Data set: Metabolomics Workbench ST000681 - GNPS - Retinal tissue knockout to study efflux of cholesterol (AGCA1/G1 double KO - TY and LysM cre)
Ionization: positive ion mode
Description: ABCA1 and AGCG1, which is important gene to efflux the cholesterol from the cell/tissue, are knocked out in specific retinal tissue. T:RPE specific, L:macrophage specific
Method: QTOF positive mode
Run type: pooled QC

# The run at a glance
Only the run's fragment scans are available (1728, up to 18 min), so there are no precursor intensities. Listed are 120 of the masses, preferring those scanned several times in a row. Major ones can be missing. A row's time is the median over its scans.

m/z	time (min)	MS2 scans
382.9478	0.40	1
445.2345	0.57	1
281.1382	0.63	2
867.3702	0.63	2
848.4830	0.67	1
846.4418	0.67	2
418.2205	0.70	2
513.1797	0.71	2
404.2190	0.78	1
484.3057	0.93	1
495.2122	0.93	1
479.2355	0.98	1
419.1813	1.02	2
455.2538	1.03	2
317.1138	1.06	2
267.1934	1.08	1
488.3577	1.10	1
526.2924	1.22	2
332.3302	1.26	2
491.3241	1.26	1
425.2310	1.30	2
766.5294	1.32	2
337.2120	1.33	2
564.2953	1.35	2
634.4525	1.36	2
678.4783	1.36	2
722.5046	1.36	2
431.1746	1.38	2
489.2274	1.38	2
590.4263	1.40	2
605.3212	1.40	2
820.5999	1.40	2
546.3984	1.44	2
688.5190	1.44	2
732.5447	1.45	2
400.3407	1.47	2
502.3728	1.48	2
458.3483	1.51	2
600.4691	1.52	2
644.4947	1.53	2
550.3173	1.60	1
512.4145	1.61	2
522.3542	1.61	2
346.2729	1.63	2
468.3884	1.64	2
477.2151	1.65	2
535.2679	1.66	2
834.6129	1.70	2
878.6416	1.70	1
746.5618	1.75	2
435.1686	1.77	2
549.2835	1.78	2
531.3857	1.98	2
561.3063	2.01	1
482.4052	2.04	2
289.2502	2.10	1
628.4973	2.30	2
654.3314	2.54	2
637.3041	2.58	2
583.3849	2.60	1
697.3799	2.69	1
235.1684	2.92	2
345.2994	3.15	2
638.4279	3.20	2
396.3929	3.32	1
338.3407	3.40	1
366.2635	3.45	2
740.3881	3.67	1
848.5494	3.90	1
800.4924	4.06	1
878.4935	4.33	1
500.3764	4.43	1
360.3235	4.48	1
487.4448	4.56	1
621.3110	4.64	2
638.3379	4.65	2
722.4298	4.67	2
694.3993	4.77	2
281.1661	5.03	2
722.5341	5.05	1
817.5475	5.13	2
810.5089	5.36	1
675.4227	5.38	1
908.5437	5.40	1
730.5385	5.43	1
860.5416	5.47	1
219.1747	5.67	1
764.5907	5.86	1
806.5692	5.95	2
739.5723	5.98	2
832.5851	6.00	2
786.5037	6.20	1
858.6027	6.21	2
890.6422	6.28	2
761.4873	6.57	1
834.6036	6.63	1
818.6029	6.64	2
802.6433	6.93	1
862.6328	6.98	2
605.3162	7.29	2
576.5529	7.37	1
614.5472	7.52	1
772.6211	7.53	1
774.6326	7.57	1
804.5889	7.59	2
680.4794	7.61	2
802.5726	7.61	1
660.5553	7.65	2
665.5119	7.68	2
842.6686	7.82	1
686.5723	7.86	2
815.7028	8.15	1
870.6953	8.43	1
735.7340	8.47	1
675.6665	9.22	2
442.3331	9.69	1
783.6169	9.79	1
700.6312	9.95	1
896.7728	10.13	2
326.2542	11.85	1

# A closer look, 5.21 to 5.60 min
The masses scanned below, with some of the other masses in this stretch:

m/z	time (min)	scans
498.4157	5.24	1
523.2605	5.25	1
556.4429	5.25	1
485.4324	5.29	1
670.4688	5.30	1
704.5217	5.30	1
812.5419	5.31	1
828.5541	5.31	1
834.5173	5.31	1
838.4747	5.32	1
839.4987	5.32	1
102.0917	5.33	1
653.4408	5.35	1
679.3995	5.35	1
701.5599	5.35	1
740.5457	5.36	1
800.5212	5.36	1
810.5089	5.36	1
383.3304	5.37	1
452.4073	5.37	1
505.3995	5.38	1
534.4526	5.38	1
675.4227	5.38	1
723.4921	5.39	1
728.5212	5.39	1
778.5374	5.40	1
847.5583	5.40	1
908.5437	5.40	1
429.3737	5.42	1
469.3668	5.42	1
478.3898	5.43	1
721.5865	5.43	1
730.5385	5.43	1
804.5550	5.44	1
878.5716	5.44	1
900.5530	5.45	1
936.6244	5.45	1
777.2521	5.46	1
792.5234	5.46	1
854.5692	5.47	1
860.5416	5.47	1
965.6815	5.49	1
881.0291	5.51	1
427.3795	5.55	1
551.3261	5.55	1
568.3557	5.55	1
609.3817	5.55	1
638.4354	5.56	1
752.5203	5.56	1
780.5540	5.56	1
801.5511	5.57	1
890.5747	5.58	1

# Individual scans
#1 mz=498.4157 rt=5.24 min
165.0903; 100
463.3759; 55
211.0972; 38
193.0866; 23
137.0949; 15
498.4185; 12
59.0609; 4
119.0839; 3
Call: Likely formula C29H52O5 ([M+NH4]+, ion C29H56NO5+).
Peak assignments: 498.4185 C29H56NO5+ precursor; 463.3759 C29H51O4+ loss of H2O + NH3; 211.0972 C11H15O4+; 193.0866 C11H13O3+; 165.0903 C10H13O2+; 137.0949 C9H13O+

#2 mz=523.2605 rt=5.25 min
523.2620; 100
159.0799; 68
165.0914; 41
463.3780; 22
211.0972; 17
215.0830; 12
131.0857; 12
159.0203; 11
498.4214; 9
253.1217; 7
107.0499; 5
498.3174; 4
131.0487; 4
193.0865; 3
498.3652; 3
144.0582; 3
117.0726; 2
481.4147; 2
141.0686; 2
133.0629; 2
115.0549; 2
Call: Fragments with one fitting formula: 131.0857 C10H11+, 107.0499 C7H7O+.

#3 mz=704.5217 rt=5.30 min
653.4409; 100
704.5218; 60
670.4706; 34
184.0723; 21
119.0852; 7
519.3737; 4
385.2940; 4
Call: The ion is C38H75NO8P+. This scan alone may not settle the call. Some main peaks are unassigned, so the spectrum may be mixed.

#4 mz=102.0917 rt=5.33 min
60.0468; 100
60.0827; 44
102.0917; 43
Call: Ion formula probably C5H12NO+.

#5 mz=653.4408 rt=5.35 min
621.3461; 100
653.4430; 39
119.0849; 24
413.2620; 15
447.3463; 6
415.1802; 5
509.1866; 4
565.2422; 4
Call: Ion formula probably C40H61O7+. This ion alone may not settle the call. Some main peaks are unassigned, so the spectrum may be mixed.

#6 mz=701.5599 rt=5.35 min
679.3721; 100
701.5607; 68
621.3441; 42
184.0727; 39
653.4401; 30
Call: The ion is C39H78N2O6P+. Some main peaks are unassigned, so the spectrum may be mixed.

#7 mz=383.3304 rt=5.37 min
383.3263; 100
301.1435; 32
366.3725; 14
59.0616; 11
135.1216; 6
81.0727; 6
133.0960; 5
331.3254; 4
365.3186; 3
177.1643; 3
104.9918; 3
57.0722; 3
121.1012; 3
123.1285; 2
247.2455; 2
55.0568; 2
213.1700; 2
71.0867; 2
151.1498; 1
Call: Losses from the precursor: H2O to 365.3186. Fragments with one fitting formula: 133.0960 C5H13N2O2+, 121.1012 C9H13+.

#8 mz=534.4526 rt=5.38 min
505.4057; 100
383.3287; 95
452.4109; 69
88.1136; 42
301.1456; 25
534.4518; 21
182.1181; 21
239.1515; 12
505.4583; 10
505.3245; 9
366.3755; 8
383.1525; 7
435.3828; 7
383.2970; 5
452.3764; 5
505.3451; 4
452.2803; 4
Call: The ion is C33H60NO4+. This scan alone may not settle the call. Some main peaks are unassigned, so the spectrum may be mixed.

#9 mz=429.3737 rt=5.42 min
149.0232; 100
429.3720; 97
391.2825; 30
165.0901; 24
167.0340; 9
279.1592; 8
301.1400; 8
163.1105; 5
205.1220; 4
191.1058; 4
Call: The ion is C29H49O2+. This scan alone may not settle the call. Some main peaks are unassigned, so the spectrum may be mixed.

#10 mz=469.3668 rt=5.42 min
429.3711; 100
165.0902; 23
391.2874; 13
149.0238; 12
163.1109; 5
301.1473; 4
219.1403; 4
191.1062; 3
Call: Likely formula C29H50O3 ([M+Na]+, ion C29H50NaO3+).
Peak assignments: 165.0902 C10H13O2+; 163.1109 C11H15O+
Candidates for C29H50O3 [M+Na]+, with the chance of each: Cc1c(O)c(C)c2c(c1CO)OC(C)(CCCC(C)CCCC(C)CCCC(C)C)CC2: 0.15; 13-hydroxy-alpha-tocopherol, Cc1c(C)c2c(c(C)c1O)CCC(C)(CCCC(C)CCCC(C)CCCC(C)CO)O2: 0.10; Tocopherylquinone, CC1=C(C)C(=O)C(CCC(C)(O)CCCC(C)CCCC(C)CCCC(C)C)=C(C)C1=O: 0.09; Cc1c(C)c2c(c(C)c1O)CCC(C)(CCCC(C)CCCC(C)CCCC(C)(C)O)O2: 0.07; other: 0.59

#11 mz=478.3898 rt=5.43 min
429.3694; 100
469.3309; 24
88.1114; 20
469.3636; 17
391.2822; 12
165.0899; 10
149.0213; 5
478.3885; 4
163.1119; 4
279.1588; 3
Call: Ion formula probably C29H52NO4+. This scan alone may not settle the call.

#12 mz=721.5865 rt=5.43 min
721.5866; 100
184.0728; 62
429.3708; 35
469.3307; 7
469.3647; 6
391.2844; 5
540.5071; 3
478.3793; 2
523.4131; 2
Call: Ion formula probably C39H82N2O7P+.
Peak assignments: 721.5866 C39H82N2O7P+ precursor; 469.3647 C24H54O6P+; 469.3307 C23H50O7P+; 429.3708 C24H49N2O4+; 184.0728 C5H15NO4P+

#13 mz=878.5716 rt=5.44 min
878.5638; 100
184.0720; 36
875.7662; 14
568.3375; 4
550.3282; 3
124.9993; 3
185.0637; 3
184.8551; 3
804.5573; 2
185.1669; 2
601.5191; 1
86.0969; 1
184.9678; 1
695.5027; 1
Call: Fragments are those of a phosphatidylcholine. Mass fits PC 44:12, C52H80NO8P, as [M+H]+. Sum composition; the individual chains are not resolved.
Peak assignments: 878.5638 C52H81NO8P+ precursor; 550.3282 C30H49NO6P+; 184.0720 C5H15NO4P+; 124.9993 C2H6O4P+

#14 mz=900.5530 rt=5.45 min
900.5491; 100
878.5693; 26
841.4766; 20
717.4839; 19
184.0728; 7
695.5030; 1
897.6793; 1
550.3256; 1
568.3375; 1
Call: Comes out with scan 13, and together they fit one molecule, C52H80NO8P, as [M+H]+ there and [M+Na]+ here. The ion is then C52H80NNaO8P+.
Peak assignments: 900.5491 C52H80NNaO8P+ precursor; 841.4766 C49H71NaO8P+ loss of C3H9N

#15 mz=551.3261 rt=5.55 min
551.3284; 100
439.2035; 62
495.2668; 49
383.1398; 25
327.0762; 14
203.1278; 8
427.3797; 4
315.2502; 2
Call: Tentatively bis(2,4-ditert-butylphenyl) phenyl phosphate, CC(C)(C)c1ccc(OP(=O)(Oc2ccccc2)Oc2ccc(C(C)(C)C)cc2C(C)(C)C)c(C(C)(C)C)c1 (C34H47O4P, [M+H]+). Likely class: Organic phosphoric acids and derivatives.
Peak assignments: 551.3284 C34H48O4P+ precursor; 495.2668 C30H40O4P+ loss of C4H8; 439.2035 C26H32O4P+ loss of C8H16; 383.1398 C22H24O4P+ loss of C12H24; 327.0762 C18H16O4P+
Candidates for C34H47O4P [M+H]+, with the chance of each: bis(2,4-ditert-butylphenyl) phenyl phosphate, CC(C)(C)c1ccc(OP(=O)(Oc2ccccc2)Oc2ccc(C(C)(C)C)cc2C(C)(C)C)c(C(C)(C)C)c1: 0.55; other: 0.45

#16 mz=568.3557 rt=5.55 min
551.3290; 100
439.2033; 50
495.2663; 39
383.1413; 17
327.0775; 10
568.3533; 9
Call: Appears at about the same time as scan 15, and together they fit one molecule, C34H47O4P, as [M+H]+ there and [M+NH4]+ here. The ion is then C34H51NO4P+.
Peak assignments: 568.3533 C34H51NO4P+ precursor; 551.3290 C34H48O4P+ loss of NH3; 495.2663 C30H40O4P+ loss of C4H11N; 439.2033 C26H32O4P+ loss of C8H19N; 383.1413 C22H24O4P+ loss of C12H27N; 327.0775 C18H16O4P+
Candidates for C34H47O4P [M+NH4]+, with the chance of each: bis(2,4-ditert-butylphenyl) phenyl phosphate, CC(C)(C)c1ccc(OP(=O)(Oc2ccccc2)Oc2ccc(C(C)(C)C)cc2C(C)(C)C)c(C(C)(C)C)c1: 0.22; CC(C)(C)c1ccc(OP(=O)(Oc2ccc(C(C)(C)C)cc2)Oc2ccc(C(C)(C)C)cc2C(C)(C)C)cc1 (in silico): 0.12; other: 0.66

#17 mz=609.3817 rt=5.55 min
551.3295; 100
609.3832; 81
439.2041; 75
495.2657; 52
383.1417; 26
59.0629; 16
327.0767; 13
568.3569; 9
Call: Ion formula probably C36H54N2O4P+. This ion alone may not settle the call.
Peak assignments: 609.3832 C36H54N2O4P+ precursor; 568.3569 C34H51NO4P+ loss of C2H3N; 551.3295 C34H48O4P+ loss of C2H6N2; 495.2657 C30H40O4P+ loss of C6H14N2; 439.2041 C26H32O4P+ loss of C10H22N2; 383.1417 C22H24O4P+

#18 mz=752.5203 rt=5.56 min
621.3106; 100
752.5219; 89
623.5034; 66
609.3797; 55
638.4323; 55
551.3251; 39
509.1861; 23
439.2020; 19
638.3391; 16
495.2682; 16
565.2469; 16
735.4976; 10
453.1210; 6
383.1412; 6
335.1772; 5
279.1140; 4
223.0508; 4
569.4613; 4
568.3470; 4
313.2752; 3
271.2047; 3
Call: Ion formula probably C40H76NNaO8P+. This ion alone may not settle the call.

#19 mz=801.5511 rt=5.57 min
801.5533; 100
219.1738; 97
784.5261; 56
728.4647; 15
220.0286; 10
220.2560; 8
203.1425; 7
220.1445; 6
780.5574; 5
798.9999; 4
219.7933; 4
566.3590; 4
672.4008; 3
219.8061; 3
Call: Tentatively Irganox 3114, CC(C)(C)c1cc(Cn2c(=O)n(Cc3cc(C(C)(C)C)c(O)c(C(C)(C)C)c3)c(=O)n(Cc3cc(C(C)(C)C)c(O)c(C(C)(C)C)c3)c2=O)cc(C(C)(C)C)c1O (C48H69N3O6, [M+NH4]+). Likely class: Benzene and substituted derivatives.
Peak assignments: 801.5533 C48H73N4O6+ precursor; 784.5261 C48H70N3O6+ loss of NH3; 728.4647 C44H62N3O6+ loss of C4H11N; 220.1445 C12H18N3O+; 219.1738 C15H23O+; 203.1425 C14H19O+
Candidates for C48H69N3O6 [M+NH4]+, with the chance of each: Irganox 3114, CC(C)(C)c1cc(Cn2c(=O)n(Cc3cc(C(C)(C)C)c(O)c(C(C)(C)C)c3)c(=O)n(Cc3cc(C(C)(C)C)c(O)c(C(C)(C)C)c3)c2=O)cc(C(C)(C)C)c1O: 0.66; other: 0.34

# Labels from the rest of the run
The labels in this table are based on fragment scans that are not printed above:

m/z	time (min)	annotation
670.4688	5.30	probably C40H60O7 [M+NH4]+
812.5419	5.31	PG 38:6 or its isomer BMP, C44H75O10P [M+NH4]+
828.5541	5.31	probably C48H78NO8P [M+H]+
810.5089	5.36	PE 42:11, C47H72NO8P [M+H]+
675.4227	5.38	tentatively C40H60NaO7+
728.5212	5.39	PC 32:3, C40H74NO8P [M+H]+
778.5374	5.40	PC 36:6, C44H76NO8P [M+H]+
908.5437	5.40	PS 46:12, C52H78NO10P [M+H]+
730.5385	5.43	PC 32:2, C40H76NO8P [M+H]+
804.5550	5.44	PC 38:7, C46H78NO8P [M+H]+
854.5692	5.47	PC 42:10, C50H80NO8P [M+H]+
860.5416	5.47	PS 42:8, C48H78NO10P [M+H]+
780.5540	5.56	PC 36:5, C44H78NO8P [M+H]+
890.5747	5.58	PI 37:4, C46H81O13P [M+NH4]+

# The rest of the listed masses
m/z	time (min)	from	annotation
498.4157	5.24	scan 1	probably C29H52O5 [M+NH4]+
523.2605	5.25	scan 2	unknown
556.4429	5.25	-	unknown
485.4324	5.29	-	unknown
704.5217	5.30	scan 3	probably C38H75NO8P+ (the spectrum may be mixed)
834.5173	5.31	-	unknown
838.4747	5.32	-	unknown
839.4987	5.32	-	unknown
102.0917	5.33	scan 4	tentatively C5H12NO+
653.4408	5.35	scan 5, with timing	probably [M+H]+ of the molecule that gives 670.4688 (C40H60O7)
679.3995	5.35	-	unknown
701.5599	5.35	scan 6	probably C39H78N2O6P+ (the spectrum may be mixed)
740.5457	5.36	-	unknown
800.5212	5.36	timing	probably [M+Na]+ of the molecule that gives 778.5374 (PC 36:6)
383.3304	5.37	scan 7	unknown
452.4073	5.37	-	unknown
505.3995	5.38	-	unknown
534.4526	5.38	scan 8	probably C33H60NO4+ (the spectrum may be mixed)
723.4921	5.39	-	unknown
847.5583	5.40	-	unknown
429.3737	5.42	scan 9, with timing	probably [M+H-H2O]+ of the molecule that gives 469.3668 (C29H50O3)
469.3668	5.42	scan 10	probably C29H50O3 [M+Na]+
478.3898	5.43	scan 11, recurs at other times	tentatively C29H52NO4+ (perhaps background, or a peak's tail)
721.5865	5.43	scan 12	tentatively C39H82N2O7P+
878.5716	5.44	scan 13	PC 44:12, C52H80NO8P [M+H]+
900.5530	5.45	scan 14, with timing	probably [M+Na]+ of the molecule that gives 878.5716 (PC 44:12)
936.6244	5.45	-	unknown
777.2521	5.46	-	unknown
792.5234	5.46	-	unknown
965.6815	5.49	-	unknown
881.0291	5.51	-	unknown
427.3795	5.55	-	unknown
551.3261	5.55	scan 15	tentatively bis(2,4-ditert-butylphenyl) phenyl phosphate, C34H47O4P [M+H]+, usually a lab contaminant
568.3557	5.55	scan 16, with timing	probably [M+NH4]+ of the molecule that gives 551.3261 (tentatively bis(2,4-ditert-butylphenyl) phenyl phosphate), usually a lab contaminant
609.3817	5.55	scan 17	tentatively C36H54N2O4P+
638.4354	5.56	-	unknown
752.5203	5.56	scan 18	tentatively C40H76NNaO8P+
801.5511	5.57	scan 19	tentatively Irganox 3114, C48H69N3O6 [M+NH4]+, usually a lab contaminant

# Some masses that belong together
- At 5.30 min, 2 masses probably come from one molecule, C40H60O7: 670.4688 [M+NH4]+ and 653.4408 [M+H]+.
- At 5.40 min, 2 masses probably come from one molecule, PC 36:6 (C44H76NO8P): 778.5374 [M+H]+ and 800.5212 [M+Na]+.
- At 5.42 min, 2 masses probably come from one molecule, C29H50O3: 469.3668 [M+Na]+ and 429.3737 [M+H-H2O]+.
- At 5.44 min, 2 masses probably come from one molecule, PC 44:12 (C52H80NO8P): 878.5716 [M+H]+ and 900.5530 [M+Na]+.
- At 5.55 min, 2 masses probably come from one molecule, tentatively bis(2,4-ditert-butylphenyl) phenyl phosphate (C34H47O4P), usually a lab contaminant: 551.3261 [M+H]+ and 568.3557 [M+NH4]+.